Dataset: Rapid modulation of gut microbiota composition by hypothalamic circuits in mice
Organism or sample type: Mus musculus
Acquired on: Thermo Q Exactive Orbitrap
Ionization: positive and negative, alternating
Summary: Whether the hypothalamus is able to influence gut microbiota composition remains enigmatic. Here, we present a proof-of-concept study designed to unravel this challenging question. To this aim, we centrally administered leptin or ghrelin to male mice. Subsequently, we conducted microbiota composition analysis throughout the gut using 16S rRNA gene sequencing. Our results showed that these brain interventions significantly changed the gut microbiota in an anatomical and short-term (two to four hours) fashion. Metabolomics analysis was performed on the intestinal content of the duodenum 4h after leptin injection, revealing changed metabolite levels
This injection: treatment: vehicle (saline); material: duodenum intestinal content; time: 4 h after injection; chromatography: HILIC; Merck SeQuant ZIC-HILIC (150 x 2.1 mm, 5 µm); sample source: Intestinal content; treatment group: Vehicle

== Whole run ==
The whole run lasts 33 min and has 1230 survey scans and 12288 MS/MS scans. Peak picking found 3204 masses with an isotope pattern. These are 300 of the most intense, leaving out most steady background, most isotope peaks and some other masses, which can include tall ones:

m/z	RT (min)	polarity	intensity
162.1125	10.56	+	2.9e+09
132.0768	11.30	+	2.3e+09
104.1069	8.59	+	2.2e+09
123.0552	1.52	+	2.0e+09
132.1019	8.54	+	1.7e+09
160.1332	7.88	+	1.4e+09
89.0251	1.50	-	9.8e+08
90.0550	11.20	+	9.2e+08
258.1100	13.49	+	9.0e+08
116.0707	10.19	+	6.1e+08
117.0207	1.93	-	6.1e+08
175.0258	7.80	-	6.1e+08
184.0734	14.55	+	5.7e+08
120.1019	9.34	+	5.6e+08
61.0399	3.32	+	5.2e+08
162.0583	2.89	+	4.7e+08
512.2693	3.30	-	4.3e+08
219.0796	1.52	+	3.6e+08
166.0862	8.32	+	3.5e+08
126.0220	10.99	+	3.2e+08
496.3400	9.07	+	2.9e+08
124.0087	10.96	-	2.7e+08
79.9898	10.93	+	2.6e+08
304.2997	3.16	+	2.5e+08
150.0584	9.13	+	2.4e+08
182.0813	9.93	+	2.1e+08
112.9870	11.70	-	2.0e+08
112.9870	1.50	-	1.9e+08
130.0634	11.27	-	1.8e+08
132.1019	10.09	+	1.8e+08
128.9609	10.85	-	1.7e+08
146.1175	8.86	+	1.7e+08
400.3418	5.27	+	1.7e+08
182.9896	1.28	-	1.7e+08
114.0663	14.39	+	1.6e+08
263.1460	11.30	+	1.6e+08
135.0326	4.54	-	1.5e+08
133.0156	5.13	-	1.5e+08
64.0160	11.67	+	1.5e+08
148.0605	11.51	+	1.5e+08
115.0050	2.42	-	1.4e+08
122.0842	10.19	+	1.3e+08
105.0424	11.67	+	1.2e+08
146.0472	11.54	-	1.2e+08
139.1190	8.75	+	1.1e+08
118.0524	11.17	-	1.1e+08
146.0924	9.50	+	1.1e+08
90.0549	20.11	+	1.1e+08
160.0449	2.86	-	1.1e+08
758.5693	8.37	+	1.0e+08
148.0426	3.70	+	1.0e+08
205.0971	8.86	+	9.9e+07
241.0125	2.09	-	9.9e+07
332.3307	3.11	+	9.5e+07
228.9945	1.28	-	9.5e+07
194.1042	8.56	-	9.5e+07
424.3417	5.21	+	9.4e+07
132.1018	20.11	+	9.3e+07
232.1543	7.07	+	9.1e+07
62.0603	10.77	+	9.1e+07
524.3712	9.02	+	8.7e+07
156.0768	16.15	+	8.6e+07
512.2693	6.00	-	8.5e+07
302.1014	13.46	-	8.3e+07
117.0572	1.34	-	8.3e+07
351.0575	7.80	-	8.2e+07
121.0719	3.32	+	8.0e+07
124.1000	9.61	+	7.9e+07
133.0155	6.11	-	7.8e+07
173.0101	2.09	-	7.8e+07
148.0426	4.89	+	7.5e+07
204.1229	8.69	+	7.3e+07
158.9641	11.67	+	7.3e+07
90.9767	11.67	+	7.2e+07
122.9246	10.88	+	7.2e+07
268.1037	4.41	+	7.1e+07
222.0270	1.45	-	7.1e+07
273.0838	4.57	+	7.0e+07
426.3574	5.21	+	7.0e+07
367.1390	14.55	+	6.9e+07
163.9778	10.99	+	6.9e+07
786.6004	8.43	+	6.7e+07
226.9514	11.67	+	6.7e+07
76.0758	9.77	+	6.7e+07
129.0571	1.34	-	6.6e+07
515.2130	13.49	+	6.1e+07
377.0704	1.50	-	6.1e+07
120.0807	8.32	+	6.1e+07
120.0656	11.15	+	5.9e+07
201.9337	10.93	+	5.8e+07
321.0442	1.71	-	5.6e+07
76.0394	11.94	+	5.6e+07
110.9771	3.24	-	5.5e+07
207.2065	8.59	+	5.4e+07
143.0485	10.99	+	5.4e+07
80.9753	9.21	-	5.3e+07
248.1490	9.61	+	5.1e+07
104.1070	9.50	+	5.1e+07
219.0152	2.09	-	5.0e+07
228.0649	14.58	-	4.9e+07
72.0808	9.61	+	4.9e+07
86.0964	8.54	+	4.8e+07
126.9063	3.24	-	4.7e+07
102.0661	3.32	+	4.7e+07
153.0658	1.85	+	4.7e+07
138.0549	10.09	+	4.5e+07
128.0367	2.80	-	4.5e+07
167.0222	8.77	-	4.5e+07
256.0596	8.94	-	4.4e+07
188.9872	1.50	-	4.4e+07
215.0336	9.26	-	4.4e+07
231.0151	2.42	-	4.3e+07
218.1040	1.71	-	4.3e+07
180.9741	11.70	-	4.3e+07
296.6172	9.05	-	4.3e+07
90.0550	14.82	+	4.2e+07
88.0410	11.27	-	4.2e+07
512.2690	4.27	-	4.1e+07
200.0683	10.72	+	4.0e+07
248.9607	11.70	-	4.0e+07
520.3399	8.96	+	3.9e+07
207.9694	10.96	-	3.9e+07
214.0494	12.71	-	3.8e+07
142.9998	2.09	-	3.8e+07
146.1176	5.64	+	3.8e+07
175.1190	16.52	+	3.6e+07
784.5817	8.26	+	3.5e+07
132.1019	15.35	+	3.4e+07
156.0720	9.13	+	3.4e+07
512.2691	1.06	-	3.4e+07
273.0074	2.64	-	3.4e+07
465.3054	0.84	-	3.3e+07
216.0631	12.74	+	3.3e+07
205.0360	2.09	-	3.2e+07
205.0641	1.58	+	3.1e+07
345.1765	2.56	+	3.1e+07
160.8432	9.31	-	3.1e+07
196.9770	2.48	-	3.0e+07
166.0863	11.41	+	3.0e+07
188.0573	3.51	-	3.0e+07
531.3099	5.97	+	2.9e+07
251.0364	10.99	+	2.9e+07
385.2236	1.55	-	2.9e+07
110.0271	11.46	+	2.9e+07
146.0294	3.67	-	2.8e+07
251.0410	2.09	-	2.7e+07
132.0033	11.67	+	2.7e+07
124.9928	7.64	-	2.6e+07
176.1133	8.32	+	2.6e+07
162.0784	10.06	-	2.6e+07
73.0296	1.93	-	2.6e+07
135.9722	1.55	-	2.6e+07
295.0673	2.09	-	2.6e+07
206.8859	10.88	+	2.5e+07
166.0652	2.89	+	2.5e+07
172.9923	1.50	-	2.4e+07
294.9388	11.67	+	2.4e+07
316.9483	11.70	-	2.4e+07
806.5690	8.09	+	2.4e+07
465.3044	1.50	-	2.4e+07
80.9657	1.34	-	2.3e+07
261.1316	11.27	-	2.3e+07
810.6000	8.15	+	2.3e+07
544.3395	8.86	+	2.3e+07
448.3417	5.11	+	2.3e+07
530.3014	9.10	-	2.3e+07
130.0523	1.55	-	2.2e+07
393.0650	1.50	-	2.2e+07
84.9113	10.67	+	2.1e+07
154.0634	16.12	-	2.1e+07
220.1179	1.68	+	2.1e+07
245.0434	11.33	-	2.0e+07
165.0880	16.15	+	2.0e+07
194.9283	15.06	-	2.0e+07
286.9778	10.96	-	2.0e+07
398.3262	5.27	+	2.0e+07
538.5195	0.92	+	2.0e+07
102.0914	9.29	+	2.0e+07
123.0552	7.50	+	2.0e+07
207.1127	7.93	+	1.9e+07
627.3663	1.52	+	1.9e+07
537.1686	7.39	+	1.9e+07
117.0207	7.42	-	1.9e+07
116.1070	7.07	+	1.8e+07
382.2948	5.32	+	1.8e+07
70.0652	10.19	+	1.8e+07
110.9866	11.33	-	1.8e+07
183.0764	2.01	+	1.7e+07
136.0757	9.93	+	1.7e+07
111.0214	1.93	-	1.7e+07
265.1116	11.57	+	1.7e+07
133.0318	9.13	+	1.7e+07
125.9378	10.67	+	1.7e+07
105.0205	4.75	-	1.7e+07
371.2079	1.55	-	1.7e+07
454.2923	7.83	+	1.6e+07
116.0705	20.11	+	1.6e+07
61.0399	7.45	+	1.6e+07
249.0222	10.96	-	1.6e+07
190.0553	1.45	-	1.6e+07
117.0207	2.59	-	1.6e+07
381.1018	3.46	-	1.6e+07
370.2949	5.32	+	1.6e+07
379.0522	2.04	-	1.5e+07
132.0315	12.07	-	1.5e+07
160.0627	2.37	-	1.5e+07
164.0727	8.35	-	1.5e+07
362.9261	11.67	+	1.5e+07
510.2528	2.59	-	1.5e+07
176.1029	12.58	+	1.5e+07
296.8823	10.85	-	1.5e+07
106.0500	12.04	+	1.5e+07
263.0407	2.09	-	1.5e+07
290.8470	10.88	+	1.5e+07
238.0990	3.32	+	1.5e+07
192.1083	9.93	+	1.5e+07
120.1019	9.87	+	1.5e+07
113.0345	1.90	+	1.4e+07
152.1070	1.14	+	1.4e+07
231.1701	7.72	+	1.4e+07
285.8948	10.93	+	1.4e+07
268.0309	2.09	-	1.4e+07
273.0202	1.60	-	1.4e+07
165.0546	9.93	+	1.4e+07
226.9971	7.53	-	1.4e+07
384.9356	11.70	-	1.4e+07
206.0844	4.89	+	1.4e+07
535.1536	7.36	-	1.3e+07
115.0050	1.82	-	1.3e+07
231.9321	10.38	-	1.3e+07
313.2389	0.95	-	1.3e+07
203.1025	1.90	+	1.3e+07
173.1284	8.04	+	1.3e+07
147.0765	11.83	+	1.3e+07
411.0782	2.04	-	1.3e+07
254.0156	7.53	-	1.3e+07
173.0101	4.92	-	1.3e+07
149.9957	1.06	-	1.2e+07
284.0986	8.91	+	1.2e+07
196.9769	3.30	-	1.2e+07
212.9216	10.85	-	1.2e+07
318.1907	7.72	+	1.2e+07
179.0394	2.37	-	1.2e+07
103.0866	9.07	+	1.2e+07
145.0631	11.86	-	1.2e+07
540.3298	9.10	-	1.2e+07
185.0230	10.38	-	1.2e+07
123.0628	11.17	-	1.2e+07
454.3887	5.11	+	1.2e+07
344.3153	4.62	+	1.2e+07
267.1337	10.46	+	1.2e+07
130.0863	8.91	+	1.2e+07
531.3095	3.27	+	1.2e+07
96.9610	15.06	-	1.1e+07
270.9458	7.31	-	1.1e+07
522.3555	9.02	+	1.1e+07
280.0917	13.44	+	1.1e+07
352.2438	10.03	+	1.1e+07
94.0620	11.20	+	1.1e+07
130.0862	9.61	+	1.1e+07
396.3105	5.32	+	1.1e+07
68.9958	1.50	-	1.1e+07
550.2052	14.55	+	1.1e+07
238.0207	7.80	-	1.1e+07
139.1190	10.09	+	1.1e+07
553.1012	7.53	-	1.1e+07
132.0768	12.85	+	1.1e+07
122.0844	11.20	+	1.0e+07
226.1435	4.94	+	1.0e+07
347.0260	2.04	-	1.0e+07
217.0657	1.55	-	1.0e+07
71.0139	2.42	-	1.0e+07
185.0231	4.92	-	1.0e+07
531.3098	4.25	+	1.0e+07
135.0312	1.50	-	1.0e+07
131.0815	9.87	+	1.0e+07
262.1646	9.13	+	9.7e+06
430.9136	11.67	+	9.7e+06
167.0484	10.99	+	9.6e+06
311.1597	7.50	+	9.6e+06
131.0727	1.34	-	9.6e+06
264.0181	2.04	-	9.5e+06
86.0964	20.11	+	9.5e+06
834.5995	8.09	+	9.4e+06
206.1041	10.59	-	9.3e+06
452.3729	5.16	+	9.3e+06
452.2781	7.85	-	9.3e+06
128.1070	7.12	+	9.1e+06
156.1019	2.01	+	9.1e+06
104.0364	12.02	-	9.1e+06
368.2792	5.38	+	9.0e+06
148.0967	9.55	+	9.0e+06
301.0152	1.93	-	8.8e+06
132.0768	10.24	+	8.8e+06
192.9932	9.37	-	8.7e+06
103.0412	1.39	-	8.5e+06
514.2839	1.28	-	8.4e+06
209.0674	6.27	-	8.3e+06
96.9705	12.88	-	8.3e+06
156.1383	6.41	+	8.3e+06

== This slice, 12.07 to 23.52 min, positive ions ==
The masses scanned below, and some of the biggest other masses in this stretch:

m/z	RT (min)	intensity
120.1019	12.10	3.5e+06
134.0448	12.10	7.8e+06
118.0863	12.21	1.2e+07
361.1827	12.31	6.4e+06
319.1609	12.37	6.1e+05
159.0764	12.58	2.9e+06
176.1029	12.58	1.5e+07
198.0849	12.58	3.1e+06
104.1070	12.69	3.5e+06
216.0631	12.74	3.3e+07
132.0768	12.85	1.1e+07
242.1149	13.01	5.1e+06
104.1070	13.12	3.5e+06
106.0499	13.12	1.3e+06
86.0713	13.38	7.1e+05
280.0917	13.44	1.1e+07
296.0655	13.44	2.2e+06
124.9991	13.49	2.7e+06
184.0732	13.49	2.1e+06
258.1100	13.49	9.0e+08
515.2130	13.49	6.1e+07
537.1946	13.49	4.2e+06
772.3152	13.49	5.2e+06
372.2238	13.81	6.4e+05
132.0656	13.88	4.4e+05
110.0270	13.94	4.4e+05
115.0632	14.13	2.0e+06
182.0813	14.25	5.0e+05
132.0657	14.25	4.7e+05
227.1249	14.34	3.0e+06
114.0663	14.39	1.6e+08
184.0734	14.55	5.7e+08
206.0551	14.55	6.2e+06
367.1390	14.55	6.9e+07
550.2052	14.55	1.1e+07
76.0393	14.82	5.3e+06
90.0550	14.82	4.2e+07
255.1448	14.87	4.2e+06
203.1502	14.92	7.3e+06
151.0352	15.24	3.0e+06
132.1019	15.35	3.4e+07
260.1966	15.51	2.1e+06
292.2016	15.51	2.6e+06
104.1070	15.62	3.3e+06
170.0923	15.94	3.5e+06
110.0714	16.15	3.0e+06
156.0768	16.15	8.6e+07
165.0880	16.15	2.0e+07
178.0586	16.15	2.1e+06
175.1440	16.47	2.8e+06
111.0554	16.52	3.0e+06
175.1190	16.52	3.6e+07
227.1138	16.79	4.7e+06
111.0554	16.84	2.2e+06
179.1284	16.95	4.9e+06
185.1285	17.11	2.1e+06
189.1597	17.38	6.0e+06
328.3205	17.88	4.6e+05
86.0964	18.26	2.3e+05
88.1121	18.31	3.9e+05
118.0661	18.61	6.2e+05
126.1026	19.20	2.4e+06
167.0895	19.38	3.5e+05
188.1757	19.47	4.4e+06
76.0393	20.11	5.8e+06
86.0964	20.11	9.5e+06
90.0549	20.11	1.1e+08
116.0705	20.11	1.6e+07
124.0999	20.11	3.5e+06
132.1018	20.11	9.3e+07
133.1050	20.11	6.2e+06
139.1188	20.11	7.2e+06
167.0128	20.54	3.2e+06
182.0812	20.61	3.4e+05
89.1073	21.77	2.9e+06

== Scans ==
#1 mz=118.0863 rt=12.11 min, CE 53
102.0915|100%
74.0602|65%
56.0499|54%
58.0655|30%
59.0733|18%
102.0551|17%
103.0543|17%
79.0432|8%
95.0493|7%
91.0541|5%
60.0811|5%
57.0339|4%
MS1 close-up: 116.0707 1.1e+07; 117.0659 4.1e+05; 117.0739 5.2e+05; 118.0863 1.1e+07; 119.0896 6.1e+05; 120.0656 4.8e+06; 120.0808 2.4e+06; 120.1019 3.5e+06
Composition C5H12NO2+; not identified further. Estimated probability 1.00.
Fragment ions: 56.0499: C3H6N+ (loss of C2H6O2) | 57.0339: C3H5O+ (loss of C2H7NO) | 58.0655: C3H8N+ (loss of C2H4O2) | 60.0811: C3H10N+ (loss of C2H2O2) | 74.0602: C3H8NO+ (loss of C2H4O) | 102.0551: C4H8NO2+ (loss of CH4)

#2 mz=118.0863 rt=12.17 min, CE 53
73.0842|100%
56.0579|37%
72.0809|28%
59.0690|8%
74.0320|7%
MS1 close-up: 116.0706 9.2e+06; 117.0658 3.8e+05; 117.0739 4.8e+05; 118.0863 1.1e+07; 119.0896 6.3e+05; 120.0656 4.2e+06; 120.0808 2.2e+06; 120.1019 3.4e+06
Composition C5H12NO2+; not identified further. Some main peaks are unassigned, so the spectrum may be mixed.

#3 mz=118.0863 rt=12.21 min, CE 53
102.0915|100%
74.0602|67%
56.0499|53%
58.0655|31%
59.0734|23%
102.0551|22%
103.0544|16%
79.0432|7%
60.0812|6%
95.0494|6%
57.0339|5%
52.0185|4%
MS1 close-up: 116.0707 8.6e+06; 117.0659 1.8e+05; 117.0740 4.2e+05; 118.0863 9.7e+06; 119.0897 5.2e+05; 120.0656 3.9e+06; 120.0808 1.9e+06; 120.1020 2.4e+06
Composition C5H12NO2+; not identified further. Estimated probability 1.00.
Fragment ions: 52.0185: C3H2N+ | 56.0499: C3H6N+ (loss of C2H6O2) | 57.0339: C3H5O+ (loss of C2H7NO) | 58.0655: C3H8N+ (loss of C2H4O2) | 60.0812: C3H10N+ (loss of C2H2O2) | 74.0602: C3H8NO+ (loss of C2H4O) | 102.0551: C4H8NO2+ (loss of CH4)

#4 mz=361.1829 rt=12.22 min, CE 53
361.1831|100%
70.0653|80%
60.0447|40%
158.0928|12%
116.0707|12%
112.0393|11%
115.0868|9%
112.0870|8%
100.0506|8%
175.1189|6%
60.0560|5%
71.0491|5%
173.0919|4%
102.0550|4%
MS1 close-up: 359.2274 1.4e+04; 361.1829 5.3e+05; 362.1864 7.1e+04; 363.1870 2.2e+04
Likely formula C13H24N6O6 ([M+H]+, ion C13H25N6O6+). Estimated probability 0.96.
Fragment ions: 60.0447: C2H6NO+ | 70.0653: C4H8N+ | 71.0491: C4H7O+ | 100.0506: C3H6N3O+ | 102.0550: C4H8NO2+ | 112.0393: C5H6NO2+ | 112.0870: C5H10N3+ | 115.0868: C5H11N2O+ | 116.0707: C5H10NO2+ | 158.0928: C6H12N3O2+ | 173.0919: C7H13N2O3+ (loss of C6H12N4O3) | 175.1189: C6H15N4O2+ (loss of C7H10N2O4) | 361.1831: precursor

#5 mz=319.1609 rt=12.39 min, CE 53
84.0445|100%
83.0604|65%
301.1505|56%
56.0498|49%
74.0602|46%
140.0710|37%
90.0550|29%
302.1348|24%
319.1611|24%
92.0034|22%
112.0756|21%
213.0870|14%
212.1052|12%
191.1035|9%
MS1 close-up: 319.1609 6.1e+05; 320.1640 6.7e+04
Likely formula C12H22N4O6 ([M+H]+, ion C12H23N4O6+). Estimated probability 0.99.
Fragment ions: 56.0498: C3H6N+ | 74.0602: C3H8NO+ | 83.0604: C4H7N2+ | 84.0445: C4H6NO+ | 90.0550: C3H8NO2+ | 112.0756: C6H10NO+ | 140.0710: C7H10NO2+ (loss of C5H13N3O4) | 191.1035: C7H15N2O4+ (loss of C5H8N2O2) | 213.0870: C9H13N2O4+ (loss of C3H10N2O2) | 301.1505: C12H21N4O5+ (loss of H2O) | 302.1348: C12H20N3O6+ (loss of NH3) | 319.1611: precursor
Candidates for C12H22N4O6 [M+H]+, with the chance of each: Gln-Thr-Ala, CC(NC(=O)C(NC(=O)C(N)CCC(N)=O)C(C)O)C(=O)O: 0.44 | none of these: 0.56

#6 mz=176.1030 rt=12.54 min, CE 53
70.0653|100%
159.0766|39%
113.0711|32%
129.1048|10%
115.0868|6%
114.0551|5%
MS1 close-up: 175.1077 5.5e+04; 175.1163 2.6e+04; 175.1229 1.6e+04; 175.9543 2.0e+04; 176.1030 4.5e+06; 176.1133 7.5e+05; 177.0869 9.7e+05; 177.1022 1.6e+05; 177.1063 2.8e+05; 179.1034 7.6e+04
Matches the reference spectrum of Citrulline. Formula C6H13N3O3, ion [M+H]+, structure NC(=O)NCCCC(N)C(=O)O.
Fragment ions: 70.0653: C4H8N+ (loss of C2H6N2O3) | 113.0711: C5H9N2O+ (loss of CH5NO2) | 114.0551: C5H8NO2+ (loss of CH6N2O) | 115.0868: C5H11N2O+ (loss of CH3NO2) | 159.0766: C6H11N2O3+ (loss of NH3)

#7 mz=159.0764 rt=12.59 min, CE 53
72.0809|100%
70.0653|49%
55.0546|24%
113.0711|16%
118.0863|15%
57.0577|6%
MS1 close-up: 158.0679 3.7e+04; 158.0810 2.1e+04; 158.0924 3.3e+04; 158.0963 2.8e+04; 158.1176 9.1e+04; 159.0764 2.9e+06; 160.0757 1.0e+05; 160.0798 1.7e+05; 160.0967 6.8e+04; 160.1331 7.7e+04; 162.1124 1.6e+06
Appears at about the same time as scan 6, and together they fit one molecule, C6H13N3O3, as [M+H]+ there and [M+H-NH3]+ here. The ion is then C6H11N2O3+.
Fragment ions: 55.0546: C4H7+ (loss of C2H4N2O3) | 70.0653: C4H8N+ (loss of C2H3NO3) | 72.0809: C4H10N+ (loss of C2HNO3) | 113.0711: C5H9N2O+ (loss of CH2O2)

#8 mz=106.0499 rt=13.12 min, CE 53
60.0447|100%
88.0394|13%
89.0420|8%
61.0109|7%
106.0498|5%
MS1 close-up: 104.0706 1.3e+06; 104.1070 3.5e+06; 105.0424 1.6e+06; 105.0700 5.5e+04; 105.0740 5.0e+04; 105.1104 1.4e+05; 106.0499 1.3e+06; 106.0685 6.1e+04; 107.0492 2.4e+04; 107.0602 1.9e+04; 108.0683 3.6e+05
Likely SERINE, NC(CO)C(=O)O (C3H7NO3, [M+H]+). Estimated probability 0.79. Likely class: Carboxylic acids and derivatives.
Fragment ions: 60.0447: C2H6NO+ (loss of CH2O2) | 88.0394: C3H6NO2+ (loss of H2O) | 106.0498: precursor
Candidates for C3H7NO3 [M+H]+, with the chance of each: SERINE, NC(CO)C(=O)O: 0.79 | none of these: 0.21

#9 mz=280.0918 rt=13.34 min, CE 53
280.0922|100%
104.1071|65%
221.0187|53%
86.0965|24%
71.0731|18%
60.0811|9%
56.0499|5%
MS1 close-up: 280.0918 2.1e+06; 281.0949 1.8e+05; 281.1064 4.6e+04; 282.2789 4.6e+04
Glycero-3-phosphocholine, C8H20NO6P, [M+Na]+, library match (level 2). SMILES C[N+](C)(C)CCOP(=O)([O-])OCC(O)CO No standard was run, so an isomer is possible.
Fragment ions: 60.0811: C3H10N+ protonated trimethylamine | 86.0965: C5H12N+ (loss of C3H8NaO6P) | 104.1071: C5H14NO+ choline | 221.0187: C5H11NaO6P+ (*CCOP(=O)([O-])OCC(O)CO) | 280.0922: precursor

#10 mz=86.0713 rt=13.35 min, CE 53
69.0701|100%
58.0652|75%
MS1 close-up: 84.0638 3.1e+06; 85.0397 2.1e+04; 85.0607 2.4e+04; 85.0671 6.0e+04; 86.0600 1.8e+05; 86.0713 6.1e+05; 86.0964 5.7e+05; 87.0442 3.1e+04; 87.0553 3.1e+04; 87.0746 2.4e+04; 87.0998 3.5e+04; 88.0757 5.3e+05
Composition C3H8N3+; not identified further. Possibly formed in the source. The spectrum may be mixed.

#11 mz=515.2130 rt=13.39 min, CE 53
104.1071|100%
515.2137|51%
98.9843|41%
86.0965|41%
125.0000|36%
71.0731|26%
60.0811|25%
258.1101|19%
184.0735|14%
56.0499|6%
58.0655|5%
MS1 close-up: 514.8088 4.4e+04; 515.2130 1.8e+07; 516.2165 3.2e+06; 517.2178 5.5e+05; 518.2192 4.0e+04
Comes out with scan 9, and together they fit one molecule, C8H20NO6P, as [M+Na]+ there and [2M+H]+ here. So this ion is probably C16H41N2O12P2+.
Fragment ions: 56.0499: C3H6N+ | 58.0655: C3H8N+ | 60.0811: C3H10N+ | 86.0965: C5H12N+ | 98.9843: H4O4P+ | 104.1071: C5H14NO+ | 125.0000: C2H6O4P+ | 184.0735: C5H15NO4P+ | 258.1101: C8H21NO6P+ | 515.2137: precursor

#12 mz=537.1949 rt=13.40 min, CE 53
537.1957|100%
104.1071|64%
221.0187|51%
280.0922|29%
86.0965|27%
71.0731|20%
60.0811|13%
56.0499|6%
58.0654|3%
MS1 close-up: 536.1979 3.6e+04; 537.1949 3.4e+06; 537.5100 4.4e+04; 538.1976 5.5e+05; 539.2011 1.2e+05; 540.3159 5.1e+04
Comes out with scan 9, and the two masses fit one molecule, C8H20NO6P, as [M+Na]+ there and [2M+Na]+ here. The ion is then C16H40N2NaO12P2+.
Fragment ions: 56.0499: C3H6N+ | 58.0654: C3H8N+ | 60.0811: C3H10N+ | 86.0965: C5H12N+ | 104.1071: C5H14NO+ | 280.0922: C8H20NNaO6P+ | 537.1957: precursor

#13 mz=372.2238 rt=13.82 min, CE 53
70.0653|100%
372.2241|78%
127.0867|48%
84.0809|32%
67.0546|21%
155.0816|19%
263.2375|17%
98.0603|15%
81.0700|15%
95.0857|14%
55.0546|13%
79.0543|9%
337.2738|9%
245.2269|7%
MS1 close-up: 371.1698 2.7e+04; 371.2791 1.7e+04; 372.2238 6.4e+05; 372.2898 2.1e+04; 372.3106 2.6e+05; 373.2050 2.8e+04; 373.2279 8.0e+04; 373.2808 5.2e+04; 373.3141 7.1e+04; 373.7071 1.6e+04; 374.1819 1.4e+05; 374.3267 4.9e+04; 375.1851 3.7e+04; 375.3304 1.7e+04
Likely formula C16H29N5O5 ([M+H]+, ion C16H30N5O5+). Estimated probability 0.94.
Fragment ions: 55.0546: C4H7+ | 67.0546: C5H7+ | 70.0653: C4H8N+ | 79.0543: C6H7+ | 81.0700: C6H9+ | 84.0809: C5H10N+ | 95.0857: C7H11+ | 98.0603: C5H8NO+ | 127.0867: C6H11N2O+ | 155.0816: C7H11N2O2+ | 372.2241: precursor
Candidates for C16H29N5O5 [M+H]+, with the chance of each: CC(NC(=O)C1CCCN1C(=O)CN)C(=O)NC(CCCCN)C(=O)O (in silico): 0.21 | none of these: 0.79

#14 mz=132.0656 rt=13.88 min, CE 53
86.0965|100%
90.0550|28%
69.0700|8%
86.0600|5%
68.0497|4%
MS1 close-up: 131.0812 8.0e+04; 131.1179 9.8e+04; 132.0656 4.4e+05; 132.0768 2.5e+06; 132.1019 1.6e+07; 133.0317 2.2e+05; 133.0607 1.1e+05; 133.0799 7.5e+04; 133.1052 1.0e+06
Composition C5H10NO3+; not identified further. Some main peaks are unassigned, so the spectrum may be mixed. The spectrum may be mixed.

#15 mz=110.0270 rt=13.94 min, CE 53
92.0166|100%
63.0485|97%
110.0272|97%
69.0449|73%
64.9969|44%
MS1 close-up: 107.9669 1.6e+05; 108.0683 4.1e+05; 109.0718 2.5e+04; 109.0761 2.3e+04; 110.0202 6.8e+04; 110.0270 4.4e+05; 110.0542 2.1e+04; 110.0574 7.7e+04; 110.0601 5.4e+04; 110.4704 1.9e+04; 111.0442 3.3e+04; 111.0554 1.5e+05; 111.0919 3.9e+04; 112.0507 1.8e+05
[M+H]+ of C2H7NO2S; a weak lead is Hypotaurine, NCCS(=O)O or something close to it.

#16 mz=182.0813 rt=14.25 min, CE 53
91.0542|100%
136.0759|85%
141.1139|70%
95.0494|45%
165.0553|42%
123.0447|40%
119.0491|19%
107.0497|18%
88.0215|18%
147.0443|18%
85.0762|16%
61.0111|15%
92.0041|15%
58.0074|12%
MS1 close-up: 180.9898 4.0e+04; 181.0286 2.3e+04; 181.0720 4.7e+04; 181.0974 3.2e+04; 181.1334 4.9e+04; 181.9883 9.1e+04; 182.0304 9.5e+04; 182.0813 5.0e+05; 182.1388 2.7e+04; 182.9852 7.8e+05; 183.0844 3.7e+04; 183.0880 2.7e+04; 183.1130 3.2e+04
Likely Tyrosine, NC(Cc1ccc(O)cc1)C(=O)O or a close isomer (C9H11NO3, [M+H]+). Estimated probability 0.87.
Fragment ions: 91.0542: C7H7+ (loss of C2H5NO3) | 95.0494: C6H7O+ (loss of C3H5NO2) | 107.0497: C7H7O+ (loss of C2H5NO2) | 119.0491: C8H7O+ (loss of CH5NO2) | 123.0447: C7H7O2+ (loss of C2H5NO) | 136.0759: C8H10NO+ (loss of CH2O2) | 147.0443: C9H7O2+ (loss of H2O + NH3) | 165.0553: C9H9O3+ (loss of NH3)
Candidates for C9H11NO3 [M+H]+, with the chance of each: Tyrosine, NC(Cc1ccc(O)cc1)C(=O)O: 0.43 | none of these: 0.57

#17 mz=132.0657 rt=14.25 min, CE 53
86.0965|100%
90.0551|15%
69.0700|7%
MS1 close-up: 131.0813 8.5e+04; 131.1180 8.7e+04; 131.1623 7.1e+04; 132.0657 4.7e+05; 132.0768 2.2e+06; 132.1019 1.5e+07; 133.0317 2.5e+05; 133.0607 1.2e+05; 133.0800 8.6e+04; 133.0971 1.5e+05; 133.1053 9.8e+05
Likely formula C5H9NO3 ([M+H]+, ion C5H10NO3+). Some main peaks are unassigned, so the spectrum may be mixed. The spectrum may be mixed.

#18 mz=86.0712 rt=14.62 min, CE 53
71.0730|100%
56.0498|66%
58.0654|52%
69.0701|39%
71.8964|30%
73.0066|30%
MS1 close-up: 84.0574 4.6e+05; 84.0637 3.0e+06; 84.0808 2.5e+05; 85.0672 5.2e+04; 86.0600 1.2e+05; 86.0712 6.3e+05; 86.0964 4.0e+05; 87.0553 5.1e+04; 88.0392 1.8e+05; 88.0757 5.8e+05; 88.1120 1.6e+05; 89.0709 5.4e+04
Likely formula C3H7N3 ([M+H]+, ion C3H8N3+).

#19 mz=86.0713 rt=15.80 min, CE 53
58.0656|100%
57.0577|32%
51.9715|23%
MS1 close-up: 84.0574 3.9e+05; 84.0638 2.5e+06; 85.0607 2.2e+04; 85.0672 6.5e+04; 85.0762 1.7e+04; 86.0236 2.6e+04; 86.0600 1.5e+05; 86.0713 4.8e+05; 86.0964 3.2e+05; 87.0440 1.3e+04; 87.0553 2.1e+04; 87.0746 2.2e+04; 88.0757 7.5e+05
Likely formula C3H7N3 ([M+H]+, ion C3H8N3+). The spectrum may be mixed.

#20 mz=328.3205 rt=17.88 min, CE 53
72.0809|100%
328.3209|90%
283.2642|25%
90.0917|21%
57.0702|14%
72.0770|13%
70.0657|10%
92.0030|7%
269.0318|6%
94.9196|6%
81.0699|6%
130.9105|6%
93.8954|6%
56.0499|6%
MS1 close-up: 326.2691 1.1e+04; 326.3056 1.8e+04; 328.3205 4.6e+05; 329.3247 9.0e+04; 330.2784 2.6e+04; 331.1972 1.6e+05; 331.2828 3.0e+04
Tentative composition C20H42NO2+. Estimated probability 0.71.
Fragment ions: 56.0499: C3H6N+ | 57.0702: C4H9+ | 70.0657: C4H8N+ | 72.0809: C4H10N+ | 81.0699: C6H9+ | 90.0917: C4H12NO+ | 283.2642: C18H35O2+ (loss of C2H7N) | 328.3209: precursor

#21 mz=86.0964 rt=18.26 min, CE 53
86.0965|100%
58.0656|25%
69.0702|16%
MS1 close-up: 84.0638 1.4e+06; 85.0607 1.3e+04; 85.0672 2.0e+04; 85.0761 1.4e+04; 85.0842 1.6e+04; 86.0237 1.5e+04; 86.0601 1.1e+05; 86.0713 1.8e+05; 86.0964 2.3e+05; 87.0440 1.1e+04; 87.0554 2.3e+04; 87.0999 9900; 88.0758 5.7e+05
Likely formula C5H11N ([M+H]+, ion C5H12N+). Estimated probability 0.87. The spectrum may be mixed.
Fragment ions: 58.0656: C3H8N+ (loss of C2H4) | 69.0702: C5H9+ (loss of NH3) | 86.0965: precursor

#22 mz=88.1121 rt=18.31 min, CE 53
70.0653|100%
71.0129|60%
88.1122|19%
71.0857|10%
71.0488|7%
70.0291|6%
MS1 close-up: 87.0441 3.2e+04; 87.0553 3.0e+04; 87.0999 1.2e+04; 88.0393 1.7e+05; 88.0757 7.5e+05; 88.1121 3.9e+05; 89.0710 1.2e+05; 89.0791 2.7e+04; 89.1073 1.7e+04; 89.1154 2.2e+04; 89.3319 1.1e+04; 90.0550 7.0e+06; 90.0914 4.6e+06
Composition C5H14N+; not identified further. The spectrum may be mixed.

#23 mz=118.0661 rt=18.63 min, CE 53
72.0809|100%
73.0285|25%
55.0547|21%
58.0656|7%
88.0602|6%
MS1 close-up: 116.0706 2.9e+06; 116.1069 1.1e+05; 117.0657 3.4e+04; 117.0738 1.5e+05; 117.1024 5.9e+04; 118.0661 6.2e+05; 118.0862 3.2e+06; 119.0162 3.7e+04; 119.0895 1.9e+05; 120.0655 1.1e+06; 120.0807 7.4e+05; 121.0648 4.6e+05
Unassigned. The spectrum may be mixed.

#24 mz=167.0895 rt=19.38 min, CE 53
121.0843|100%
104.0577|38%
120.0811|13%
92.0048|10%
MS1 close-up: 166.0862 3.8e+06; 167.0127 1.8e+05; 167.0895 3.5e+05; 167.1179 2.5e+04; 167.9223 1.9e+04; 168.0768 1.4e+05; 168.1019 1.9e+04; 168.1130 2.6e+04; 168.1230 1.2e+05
Composition C9H12NO2+; not identified further. The selected precursor is its M+1 isotope peak.

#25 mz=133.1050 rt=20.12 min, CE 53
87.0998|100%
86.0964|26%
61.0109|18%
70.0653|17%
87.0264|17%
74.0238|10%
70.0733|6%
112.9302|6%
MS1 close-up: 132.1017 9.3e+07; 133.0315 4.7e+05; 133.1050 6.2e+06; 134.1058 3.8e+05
Composition C6H14NO2+; not identified further. The selected precursor is its M+1 isotope peak.

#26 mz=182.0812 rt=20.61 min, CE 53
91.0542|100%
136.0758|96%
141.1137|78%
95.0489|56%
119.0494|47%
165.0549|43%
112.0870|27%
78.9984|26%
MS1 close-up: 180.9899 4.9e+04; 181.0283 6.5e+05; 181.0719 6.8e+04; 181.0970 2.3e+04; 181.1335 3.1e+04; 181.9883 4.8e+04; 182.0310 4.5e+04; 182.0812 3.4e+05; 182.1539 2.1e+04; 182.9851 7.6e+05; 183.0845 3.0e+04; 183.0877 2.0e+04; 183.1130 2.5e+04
Likely Tyrosine, NC(Cc1ccc(O)cc1)C(=O)O or a close isomer (C9H11NO3, [M+H]+). Estimated probability 0.86. Likely class: Carboxylic acids and derivatives.
Fragment ions: 91.0542: C7H7+ (loss of C2H5NO3) | 95.0489: C6H7O+ (loss of C3H5NO2) | 119.0494: C8H7O+ (loss of CH5NO2) | 136.0758: C8H10NO+ (loss of CH2O2) | 165.0549: C9H9O3+ (loss of NH3)
Candidates for C9H11NO3 [M+H]+, with the chance of each: Tyrosine, NC(Cc1ccc(O)cc1)C(=O)O: 0.43 | none of these: 0.57

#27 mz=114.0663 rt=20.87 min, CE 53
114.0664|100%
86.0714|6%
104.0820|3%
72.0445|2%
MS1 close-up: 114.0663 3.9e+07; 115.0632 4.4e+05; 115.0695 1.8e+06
Likely Creatinine, CN1CC(=O)NC1=N (C4H7N3O, [M+H]+). Estimated probability 0.71.
Fragment ions: 72.0445: C3H6NO+ (loss of CH2N2) | 86.0714: C3H8N3+ (loss of CO) | 114.0664: precursor
Candidates, with the chance of each: Creatinine, CN1CC(=O)NC1=N as [M+H]+: 0.71 | Creatine, CN(CC(=O)O)C(=N)N as [M+H-H2O]+: 0.05 | none of these: 0.24

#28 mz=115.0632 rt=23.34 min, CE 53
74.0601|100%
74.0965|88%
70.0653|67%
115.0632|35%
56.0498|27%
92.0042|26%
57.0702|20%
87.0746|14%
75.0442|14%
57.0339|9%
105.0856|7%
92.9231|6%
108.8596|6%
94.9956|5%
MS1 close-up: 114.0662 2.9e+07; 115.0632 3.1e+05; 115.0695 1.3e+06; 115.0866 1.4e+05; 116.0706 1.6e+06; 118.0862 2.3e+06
Low-mass fragments fit 75.0442 C3H7O2+, 74.0601 C3H8NO+, 70.0653 C4H8N+, 57.0702 C4H9+, 57.0339 C3H5O+, 56.0498 C3H6N+. Commonly read as 70.0653 (proline immonium), though other structures fit. The spectrum may be mixed.

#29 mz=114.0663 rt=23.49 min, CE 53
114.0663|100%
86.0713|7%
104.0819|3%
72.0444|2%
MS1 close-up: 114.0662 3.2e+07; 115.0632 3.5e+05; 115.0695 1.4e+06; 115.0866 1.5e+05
Likely Creatinine, CN1CC(=O)NC1=N (C4H7N3O, [M+H]+). Estimated probability 0.71.
Fragment ions: 72.0444: C3H6NO+ (loss of CH2N2) | 86.0713: C3H8N3+ (loss of CO) | 114.0663: precursor
Candidates, with the chance of each: Creatinine, CN1CC(=O)NC1=N as [M+H]+: 0.71 | Creatine, CN(CC(=O)O)C(=N)N as [M+H-H2O]+: 0.05 | none of these: 0.24

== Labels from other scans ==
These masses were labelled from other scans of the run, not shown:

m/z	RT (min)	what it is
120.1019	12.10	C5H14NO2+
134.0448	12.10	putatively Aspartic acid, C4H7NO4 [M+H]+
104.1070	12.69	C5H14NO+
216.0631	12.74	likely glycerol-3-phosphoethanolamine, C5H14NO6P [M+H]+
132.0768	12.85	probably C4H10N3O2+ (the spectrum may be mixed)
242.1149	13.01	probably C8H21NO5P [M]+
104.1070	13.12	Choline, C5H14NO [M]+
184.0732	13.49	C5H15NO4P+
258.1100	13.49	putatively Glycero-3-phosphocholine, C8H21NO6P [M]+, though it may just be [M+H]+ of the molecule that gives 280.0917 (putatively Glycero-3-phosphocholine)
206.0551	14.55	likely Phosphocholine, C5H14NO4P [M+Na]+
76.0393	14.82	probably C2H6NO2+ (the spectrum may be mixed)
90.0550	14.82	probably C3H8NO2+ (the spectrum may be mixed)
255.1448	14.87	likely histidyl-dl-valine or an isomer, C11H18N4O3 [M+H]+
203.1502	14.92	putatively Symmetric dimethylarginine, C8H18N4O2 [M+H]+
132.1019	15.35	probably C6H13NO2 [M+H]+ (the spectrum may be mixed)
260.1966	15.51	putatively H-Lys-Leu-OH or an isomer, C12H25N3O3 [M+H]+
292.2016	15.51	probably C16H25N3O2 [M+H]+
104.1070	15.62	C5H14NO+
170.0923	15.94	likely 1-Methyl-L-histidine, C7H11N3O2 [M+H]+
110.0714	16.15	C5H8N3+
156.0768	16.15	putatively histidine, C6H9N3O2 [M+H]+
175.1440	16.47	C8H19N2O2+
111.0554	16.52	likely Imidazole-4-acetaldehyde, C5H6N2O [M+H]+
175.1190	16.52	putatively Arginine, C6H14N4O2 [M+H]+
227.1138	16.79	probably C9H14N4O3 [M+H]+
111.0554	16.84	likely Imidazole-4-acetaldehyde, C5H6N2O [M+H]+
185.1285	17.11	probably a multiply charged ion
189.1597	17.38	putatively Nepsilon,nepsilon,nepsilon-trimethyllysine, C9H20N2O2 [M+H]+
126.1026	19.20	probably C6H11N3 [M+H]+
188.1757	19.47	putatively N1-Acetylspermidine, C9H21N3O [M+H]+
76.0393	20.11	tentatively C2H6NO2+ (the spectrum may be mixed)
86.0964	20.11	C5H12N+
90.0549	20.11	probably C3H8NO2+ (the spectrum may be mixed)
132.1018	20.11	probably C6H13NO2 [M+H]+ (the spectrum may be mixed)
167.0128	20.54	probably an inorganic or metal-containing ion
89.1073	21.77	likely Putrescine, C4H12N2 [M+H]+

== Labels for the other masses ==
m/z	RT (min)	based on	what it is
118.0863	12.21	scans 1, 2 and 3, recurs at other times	C5H12NO2+ (perhaps background, or a peak's tail)
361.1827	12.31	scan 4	probably C13H24N6O6 [M+H]+
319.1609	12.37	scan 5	probably C12H22N4O6 [M+H]+
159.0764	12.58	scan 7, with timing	probably [M+H-NH3]+ of the molecule that gives 176.1029 (putatively Citrulline)
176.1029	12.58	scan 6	putatively Citrulline, C6H13N3O3 [M+H]+
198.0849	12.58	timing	probably [M+Na]+ of the molecule that gives 176.1029 (putatively Citrulline)
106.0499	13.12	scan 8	likely SERINE, C3H7NO3 [M+H]+
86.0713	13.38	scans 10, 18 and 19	probably C3H7N3 [M+H]+
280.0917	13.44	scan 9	putatively Glycero-3-phosphocholine, C8H20NO6P [M+Na]+
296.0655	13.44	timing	probably [M+K]+ of the molecule that gives 280.0917 (putatively Glycero-3-phosphocholine)
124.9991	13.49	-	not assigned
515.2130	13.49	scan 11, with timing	probably [2M+H]+ of the molecule that gives 280.0917 (putatively Glycero-3-phosphocholine)
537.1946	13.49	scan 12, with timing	probably [2M+Na]+ of the molecule that gives 280.0917 (putatively Glycero-3-phosphocholine)
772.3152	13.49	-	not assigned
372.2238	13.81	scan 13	probably C16H29N5O5 [M+H]+
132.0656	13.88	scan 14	probably C5H10NO3+ (the spectrum may be mixed)
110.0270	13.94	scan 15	tentatively Hypotaurine or an isomer, C2H7NO2S [M+H]+
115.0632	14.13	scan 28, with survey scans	probably an isotope peak of 114.0663
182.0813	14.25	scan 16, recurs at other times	likely Tyrosine or an isomer, C9H11NO3 [M+H]+ (perhaps background, or a peak's tail)
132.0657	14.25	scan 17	probably C5H9NO3 [M+H]+ (the spectrum may be mixed)
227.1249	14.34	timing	probably [2M+H]+ of the molecule that gives 114.0663 (likely Creatinine)
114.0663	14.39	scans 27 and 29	likely Creatinine, C4H7N3O [M+H]+
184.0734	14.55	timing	probably [M+H]+ of the molecule that gives 206.0551 (likely Phosphocholine)
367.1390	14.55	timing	probably [2M+H]+ of the molecule that gives 206.0551 (likely Phosphocholine)
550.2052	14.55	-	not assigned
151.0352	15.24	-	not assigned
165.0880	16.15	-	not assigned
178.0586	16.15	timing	probably [M+Na]+ of the molecule that gives 156.0768 (putatively histidine)
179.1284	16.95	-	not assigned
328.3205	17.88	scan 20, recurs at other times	tentatively C20H42NO2+ (perhaps background, or a peak's tail)
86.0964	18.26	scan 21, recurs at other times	probably C5H11N [M+H]+ (the spectrum may be mixed) (perhaps background, or a peak's tail)
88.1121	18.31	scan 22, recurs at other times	probably C5H14N+ (the spectrum may be mixed) (perhaps background, or a peak's tail)
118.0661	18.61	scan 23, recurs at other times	not assigned (perhaps background, or a peak's tail)
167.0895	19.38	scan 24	perhaps an isotope peak of C9H12NO2+
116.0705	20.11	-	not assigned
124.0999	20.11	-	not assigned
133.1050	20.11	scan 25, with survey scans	probably an isotope peak of 132.1018
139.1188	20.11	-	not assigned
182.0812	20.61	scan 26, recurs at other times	likely Tyrosine or an isomer, C9H11NO3 [M+H]+ (perhaps background, or a peak's tail)

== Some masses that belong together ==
- At 12.58 min, 3 masses probably come from one molecule, putatively Citrulline (C6H13N3O3): 176.1029 [M+H]+, 198.0849 [M+Na]+ and 159.0764 [M+H-NH3]+.
- At 13.44 min, 4 masses probably come from one molecule, putatively Glycero-3-phosphocholine (C8H20NO6P): 280.0917 [M+Na]+, 296.0655 [M+K]+, 515.2130 [2M+H]+ and 537.1946 [2M+Na]+.
- At 14.39 min, 2 masses probably come from one molecule, likely Creatinine (C4H7N3O): 114.0663 [M+H]+ and 227.1249 [2M+H]+.
- At 14.55 min, 3 masses probably come from one molecule, likely Phosphocholine (C5H14NO4P): 206.0551 [M+Na]+, 184.0734 [M+H]+ and 367.1390 [2M+H]+.
- At 16.15 min, 2 masses probably come from one molecule, putatively histidine (C6H9N3O2): 156.0768 [M+H]+ and 178.0586 [M+Na]+.